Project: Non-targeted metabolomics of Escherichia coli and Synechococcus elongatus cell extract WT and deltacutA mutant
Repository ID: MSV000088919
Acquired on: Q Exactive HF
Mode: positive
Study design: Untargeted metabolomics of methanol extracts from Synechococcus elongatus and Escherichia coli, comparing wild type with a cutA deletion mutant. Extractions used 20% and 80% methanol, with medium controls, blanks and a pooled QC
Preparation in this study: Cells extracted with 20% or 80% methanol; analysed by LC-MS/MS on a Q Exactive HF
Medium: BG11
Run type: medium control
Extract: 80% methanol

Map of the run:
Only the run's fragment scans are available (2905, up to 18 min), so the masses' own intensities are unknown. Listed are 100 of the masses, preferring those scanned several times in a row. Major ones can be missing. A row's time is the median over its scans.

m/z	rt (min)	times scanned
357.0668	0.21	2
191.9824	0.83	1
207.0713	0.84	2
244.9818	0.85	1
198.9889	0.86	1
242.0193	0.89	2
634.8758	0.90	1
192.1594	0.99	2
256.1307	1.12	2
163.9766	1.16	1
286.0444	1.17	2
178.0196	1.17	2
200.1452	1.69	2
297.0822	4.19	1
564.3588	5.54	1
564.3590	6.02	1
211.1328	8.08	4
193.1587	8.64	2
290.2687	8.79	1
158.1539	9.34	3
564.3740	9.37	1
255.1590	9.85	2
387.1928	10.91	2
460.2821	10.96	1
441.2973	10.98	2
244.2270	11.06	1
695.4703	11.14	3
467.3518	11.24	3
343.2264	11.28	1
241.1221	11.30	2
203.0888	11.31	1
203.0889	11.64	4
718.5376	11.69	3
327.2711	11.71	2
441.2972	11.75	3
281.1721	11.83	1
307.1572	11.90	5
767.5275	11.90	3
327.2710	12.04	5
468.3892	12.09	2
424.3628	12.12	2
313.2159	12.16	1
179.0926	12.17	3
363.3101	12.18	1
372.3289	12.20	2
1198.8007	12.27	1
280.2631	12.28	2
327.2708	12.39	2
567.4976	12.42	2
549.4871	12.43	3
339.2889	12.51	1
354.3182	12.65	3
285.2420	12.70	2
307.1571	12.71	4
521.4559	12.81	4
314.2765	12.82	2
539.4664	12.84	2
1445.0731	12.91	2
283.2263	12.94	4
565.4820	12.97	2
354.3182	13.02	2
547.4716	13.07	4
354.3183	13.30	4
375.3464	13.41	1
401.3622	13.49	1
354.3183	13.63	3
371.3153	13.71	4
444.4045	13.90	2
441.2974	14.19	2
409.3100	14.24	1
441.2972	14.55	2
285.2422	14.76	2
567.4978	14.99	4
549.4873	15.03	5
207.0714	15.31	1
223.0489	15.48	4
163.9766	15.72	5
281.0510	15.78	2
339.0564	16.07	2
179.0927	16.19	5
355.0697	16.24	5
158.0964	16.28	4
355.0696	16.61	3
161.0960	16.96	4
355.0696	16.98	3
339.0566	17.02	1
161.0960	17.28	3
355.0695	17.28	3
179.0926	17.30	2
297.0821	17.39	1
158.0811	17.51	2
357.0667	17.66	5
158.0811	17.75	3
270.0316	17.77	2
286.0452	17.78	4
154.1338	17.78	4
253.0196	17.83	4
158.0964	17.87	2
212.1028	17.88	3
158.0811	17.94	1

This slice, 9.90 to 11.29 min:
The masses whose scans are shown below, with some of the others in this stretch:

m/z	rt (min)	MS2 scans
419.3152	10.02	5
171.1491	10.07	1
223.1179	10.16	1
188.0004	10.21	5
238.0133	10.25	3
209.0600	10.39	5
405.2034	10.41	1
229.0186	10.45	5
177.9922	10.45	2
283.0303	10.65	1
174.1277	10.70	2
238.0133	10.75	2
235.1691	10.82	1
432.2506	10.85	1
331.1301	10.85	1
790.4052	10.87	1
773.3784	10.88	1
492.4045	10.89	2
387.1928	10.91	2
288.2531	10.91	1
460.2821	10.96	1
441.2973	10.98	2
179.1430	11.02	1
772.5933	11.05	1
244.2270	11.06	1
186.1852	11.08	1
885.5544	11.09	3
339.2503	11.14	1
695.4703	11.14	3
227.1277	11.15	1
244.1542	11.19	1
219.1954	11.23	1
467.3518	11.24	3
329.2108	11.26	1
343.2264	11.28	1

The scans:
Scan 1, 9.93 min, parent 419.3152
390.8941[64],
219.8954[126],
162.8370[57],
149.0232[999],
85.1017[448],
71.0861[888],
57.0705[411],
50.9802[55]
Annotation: Ion C26H43O4+; neutral C26H42O4, RDBE 6; structure open.
Assigned peaks:
- 57.0705: C4H9+
- 71.0861: C5H11+
- 85.1017: C6H13+
- 149.0232: C8H5O3+

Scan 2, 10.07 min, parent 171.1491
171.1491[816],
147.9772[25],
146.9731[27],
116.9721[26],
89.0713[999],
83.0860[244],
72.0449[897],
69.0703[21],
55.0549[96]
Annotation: Likely formula C9H18N2O ([M+H]+, ion C9H19N2O+). Estimated probability 0.90.
Assigned peaks:
- 55.0549: C4H7+
- 72.0449: C3H6NO+ (C6H13N lost)
- 83.0860: C6H11+ (C3H8N2O lost)
- 89.0713: C3H9N2O+ (C6H10 lost)
- 171.1491: precursor
Chance of each structure for C9H18N2O [M+H]+:
- 3-Cyclohexyl-1,1-dimethylurea, CN(C)C(=O)NC1CCCCC1 28%
- other 72%

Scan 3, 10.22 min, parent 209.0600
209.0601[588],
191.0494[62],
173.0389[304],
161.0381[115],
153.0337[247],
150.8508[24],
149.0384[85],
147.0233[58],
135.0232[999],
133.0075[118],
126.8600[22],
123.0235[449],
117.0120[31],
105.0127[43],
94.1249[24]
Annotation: Neutral losses: 2 H2O to 173.0389. Tentative formulas, best first: C14H9O2+, score 0.90.

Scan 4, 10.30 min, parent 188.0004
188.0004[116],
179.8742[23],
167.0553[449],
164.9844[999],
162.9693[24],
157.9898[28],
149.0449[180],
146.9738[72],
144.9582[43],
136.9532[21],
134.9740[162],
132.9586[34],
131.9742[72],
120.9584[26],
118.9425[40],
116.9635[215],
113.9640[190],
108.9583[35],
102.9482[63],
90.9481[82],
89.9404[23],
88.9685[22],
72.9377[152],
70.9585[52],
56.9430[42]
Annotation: Reads as inorganic or metal-containing ion. Estimated probability 0.80.

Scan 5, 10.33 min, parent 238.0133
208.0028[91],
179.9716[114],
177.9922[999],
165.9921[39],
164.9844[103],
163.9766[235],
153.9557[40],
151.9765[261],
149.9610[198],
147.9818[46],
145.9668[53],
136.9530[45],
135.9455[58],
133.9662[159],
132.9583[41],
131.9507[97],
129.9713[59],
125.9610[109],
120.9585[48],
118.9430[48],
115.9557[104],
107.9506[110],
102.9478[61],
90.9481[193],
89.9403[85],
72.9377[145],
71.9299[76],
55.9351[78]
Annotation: Reads as inorganic or metal-containing ion. Estimated probability 0.80.

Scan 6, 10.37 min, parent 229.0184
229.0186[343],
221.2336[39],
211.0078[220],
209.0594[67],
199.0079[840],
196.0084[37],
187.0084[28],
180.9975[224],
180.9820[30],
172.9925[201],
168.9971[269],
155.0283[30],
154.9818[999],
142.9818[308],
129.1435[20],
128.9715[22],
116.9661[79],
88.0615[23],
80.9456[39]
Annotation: Neutral losses: H2O to 211.0078, CH2O to 199.0079, C2H4O2 to 168.9971.

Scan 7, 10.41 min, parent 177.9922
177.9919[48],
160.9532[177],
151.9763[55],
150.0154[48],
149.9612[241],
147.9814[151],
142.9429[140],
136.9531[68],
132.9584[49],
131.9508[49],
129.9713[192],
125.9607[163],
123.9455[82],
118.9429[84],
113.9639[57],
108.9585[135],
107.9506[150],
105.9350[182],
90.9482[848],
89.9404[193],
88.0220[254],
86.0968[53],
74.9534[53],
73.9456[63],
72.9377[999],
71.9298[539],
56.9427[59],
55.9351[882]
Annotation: Reads as inorganic or metal-containing ion. Estimated probability 0.80.

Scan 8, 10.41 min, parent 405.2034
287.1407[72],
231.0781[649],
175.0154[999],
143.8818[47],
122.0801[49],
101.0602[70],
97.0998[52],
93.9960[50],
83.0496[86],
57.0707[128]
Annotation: By mass alone: 101.0602 C5H9O2+, 83.0496 C5H7O+. Tentative formulas, best first: C24H30NaO4+, score 0.18.

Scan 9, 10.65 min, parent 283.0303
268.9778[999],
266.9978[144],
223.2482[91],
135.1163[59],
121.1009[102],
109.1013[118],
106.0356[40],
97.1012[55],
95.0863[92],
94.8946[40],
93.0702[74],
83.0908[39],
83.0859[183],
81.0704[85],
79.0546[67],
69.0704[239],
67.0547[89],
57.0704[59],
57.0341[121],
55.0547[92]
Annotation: Reads as inorganic or metal-containing ion. A better scan would help confirm this. Estimated probability 0.78.

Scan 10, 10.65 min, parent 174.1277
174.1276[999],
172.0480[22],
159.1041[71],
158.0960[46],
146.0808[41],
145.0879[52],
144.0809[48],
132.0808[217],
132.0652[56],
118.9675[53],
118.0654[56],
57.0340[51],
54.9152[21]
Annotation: [M+H]+ of C12H15N, probably 2,2,4-Trimethyl-1,2-dihydroquinoline, CC1=CC(C)(C)Nc2ccccc21. Estimated probability 0.81.
Assigned peaks:
- 118.0654: C8H8N+ (C4H8 lost)
- 132.0808: C9H10N+ (C3H6 lost)
- 144.0809: C10H10N+ (C2H6 lost)
- 158.0960: C11H12N+ (CH4 lost)
- 159.1041: C11H13N+•
- 174.1276: precursor
Chance of each structure for C12H15N [M+H]+:
- 2,2,4-Trimethyl-1,2-dihydroquinoline, CC1=CC(C)(C)Nc2ccccc21 81%
- other 19%

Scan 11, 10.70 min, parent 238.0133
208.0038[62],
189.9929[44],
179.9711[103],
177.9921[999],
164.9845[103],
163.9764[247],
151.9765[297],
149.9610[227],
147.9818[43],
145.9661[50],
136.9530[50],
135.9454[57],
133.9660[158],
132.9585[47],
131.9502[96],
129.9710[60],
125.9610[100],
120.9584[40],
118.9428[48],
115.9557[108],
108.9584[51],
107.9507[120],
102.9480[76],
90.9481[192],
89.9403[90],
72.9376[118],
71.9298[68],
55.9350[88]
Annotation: Reads as inorganic or metal-containing ion. Estimated probability 0.80.

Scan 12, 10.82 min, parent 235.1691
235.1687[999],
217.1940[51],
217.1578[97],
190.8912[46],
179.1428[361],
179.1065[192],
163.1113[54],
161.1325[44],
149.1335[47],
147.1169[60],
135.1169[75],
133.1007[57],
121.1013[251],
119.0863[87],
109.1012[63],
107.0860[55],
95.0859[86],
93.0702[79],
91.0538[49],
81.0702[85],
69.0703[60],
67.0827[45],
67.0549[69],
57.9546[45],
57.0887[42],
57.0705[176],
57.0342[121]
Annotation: Likely formula C15H22O2 ([M+H]+, ion C15H23O2+). Estimated probability 0.86.
Assigned peaks:
- 57.0342: C3H5O+
- 57.0705: C4H9+
- 67.0549: C5H7+
- 69.0703: C5H9+
- 81.0702: C6H9+
- 91.0538: C7H7+
- 93.0702: C7H9+
- 95.0859: C7H11+
- 107.0860: C8H11+
- 109.1012: C8H13+
- 119.0863: C9H11+
- 121.1013: C9H13+
- 133.1007: C10H13+
- 135.1169: C10H15+
- 147.1169: C11H15+ (C4H8O2 lost)
- 149.1335: C11H17+ (C4H6O2 lost)
- 161.1325: C12H17+ (C3H6O2 lost)
- 163.1113: C11H15O+ (C4H8O lost)
- 179.1065: C11H15O2+ (C4H8 lost)
- 179.1428: C12H19O+ (C3H4O lost)
- 235.1687: precursor

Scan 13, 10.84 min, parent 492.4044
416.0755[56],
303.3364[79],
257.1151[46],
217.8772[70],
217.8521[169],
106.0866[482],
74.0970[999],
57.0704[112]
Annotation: Tentative formulas, best first: C30H54NO4+, score 0.81. Top candidate: [M+H]+ of C30H53NO4. If C30H54NO4+: assigned ions: 106.0866 C4H12NO2+, 74.0970 C4H12N+, 57.0704 C4H9+.

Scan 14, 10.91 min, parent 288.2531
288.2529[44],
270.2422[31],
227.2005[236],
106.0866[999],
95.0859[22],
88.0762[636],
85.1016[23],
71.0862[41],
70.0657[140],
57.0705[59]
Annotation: Putatively Lauryl diethanolamide (C16H33NO3, [M+H]+): C(O)CN(CCO)C(=O)CCCCCCCCCCC Chain, branch and double-bond positions are not determined. Belongs to Lipids and lipid-like molecules / Fatty Acyls.
Assigned peaks:
- 57.0705: C4H9+
- 70.0657: C4H8N+
- 71.0862: C5H11+
- 85.1016: C6H13+
- 88.0762: C4H10NO+
- 95.0859: C7H11+
- 106.0866: C4H12NO2+
- 227.2005: C14H27O2+ (C2H7NO lost)
- 288.2529: precursor

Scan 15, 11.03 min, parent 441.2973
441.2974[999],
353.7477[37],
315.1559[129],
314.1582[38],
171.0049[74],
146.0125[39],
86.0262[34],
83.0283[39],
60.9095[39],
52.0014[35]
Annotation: The ion is C26H42NaO4+. This ion alone may not settle the call.

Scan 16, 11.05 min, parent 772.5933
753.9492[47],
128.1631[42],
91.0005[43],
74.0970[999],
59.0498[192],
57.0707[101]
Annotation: By mass alone: 74.0970 C4H12N+, 59.0498 C3H7O+.

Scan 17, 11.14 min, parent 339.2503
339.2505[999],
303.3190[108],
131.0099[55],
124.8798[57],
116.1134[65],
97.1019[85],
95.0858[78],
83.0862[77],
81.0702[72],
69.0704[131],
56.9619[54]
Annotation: Tentatively 9,10-Dihydroxystearic acid, CCCCCCCCC(O)C(O)CCCCCCCC(=O)O or a related isomer (C18H36O4, [M+Na]+). Estimated probability 0.50.
Assigned peaks:
- 69.0704: C5H9+
- 81.0702: C6H9+
- 83.0862: C6H11+
- 95.0858: C7H11+
- 97.1019: C7H13+
- 339.2505: precursor

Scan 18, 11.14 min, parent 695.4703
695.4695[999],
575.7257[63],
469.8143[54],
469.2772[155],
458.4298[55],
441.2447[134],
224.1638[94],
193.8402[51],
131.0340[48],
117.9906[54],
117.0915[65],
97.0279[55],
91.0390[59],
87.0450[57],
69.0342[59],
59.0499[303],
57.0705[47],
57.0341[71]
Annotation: By mass alone: 131.0340 C5H7O4+, 117.0915 C6H13O2+, 91.0390 C3H7O3+, 69.0342 C4H5O+, 57.0705 C4H9+, 57.0341 C3H5O+.

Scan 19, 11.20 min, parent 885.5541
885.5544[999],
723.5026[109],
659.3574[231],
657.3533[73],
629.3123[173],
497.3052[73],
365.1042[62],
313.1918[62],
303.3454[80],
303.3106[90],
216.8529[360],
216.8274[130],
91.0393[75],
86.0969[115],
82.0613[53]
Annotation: Neutral losses: C6H10O5 to 723.5026. By mass alone: 91.0393 C3H7O3+, 86.0969 C5H12N+. Often a marker: 86.0969 (leucine or isoleucine immonium); isomers are possible.

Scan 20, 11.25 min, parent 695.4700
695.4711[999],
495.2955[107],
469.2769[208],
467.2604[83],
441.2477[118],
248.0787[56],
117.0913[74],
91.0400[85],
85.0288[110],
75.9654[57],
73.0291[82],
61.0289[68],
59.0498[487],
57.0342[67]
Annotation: By mass alone: 117.0913 C6H13O2+, 85.0288 C4H5O2+, 73.0291 C3H5O2+, 61.0289 C2H5O2+, 59.0498 C3H7O+, 57.0342 C3H5O+.

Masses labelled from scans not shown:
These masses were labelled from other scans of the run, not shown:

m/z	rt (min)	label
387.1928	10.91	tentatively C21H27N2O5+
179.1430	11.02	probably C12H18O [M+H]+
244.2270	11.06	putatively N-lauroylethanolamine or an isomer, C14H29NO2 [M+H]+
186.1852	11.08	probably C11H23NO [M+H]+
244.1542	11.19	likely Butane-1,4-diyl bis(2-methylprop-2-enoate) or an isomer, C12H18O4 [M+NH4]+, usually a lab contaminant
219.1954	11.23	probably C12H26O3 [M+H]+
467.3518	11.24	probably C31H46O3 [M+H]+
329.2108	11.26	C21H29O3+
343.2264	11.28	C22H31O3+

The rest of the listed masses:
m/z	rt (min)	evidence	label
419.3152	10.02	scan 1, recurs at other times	C26H43O4+ (perhaps background, or a peak's tail)
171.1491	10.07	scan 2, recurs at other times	probably C9H18N2O [M+H]+ (perhaps background, or a peak's tail)
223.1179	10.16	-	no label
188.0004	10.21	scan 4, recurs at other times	probably an inorganic or metal-containing ion (perhaps background, or a peak's tail)
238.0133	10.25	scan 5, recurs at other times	probably an inorganic or metal-containing ion (perhaps background, or a peak's tail)
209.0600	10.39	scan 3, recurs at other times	no label (perhaps background, or a peak's tail)
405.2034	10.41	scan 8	no label
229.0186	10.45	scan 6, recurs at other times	no label (perhaps background, or a peak's tail)
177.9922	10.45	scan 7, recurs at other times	probably an inorganic or metal-containing ion (perhaps background, or a peak's tail)
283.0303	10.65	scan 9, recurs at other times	probably an inorganic or metal-containing ion (perhaps background, or a peak's tail)
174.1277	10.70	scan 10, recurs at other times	likely 2,2,4-Trimethyl-1,2-dihydroquinoline, C12H15N [M+H]+, usually a lab contaminant (perhaps background, or a peak's tail)
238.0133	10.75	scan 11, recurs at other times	probably an inorganic or metal-containing ion (perhaps background, or a peak's tail)
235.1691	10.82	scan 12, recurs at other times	probably C15H22O2 [M+H]+ (perhaps background, or a peak's tail)
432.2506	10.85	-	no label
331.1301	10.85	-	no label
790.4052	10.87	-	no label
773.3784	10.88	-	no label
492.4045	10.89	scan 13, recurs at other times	no label (perhaps background, or a peak's tail)
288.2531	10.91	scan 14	putatively Lauryl diethanolamide or an isomer, C16H33NO3 [M+H]+, usually a lab contaminant
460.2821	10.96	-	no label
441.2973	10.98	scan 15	probably C26H42NaO4+
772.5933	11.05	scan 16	no label
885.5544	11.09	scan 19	no label
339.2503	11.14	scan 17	tentatively 9,10-Dihydroxystearic acid or an isomer, C18H36O4 [M+Na]+
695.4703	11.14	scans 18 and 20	no label
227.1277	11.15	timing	probably [M+H]+ of the molecule that gives 244.1542 (likely Butane-1,4-diyl bis(2-methylprop-2-enoate) or an isomer), usually a lab contaminant

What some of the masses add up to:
- At 11.19 min, 2 masses probably come from one molecule, likely Butane-1,4-diyl bis(2-methylprop-2-enoate) or an isomer (C12H18O4), usually a lab contaminant: 244.1542 [M+NH4]+ and 227.1277 [M+H]+.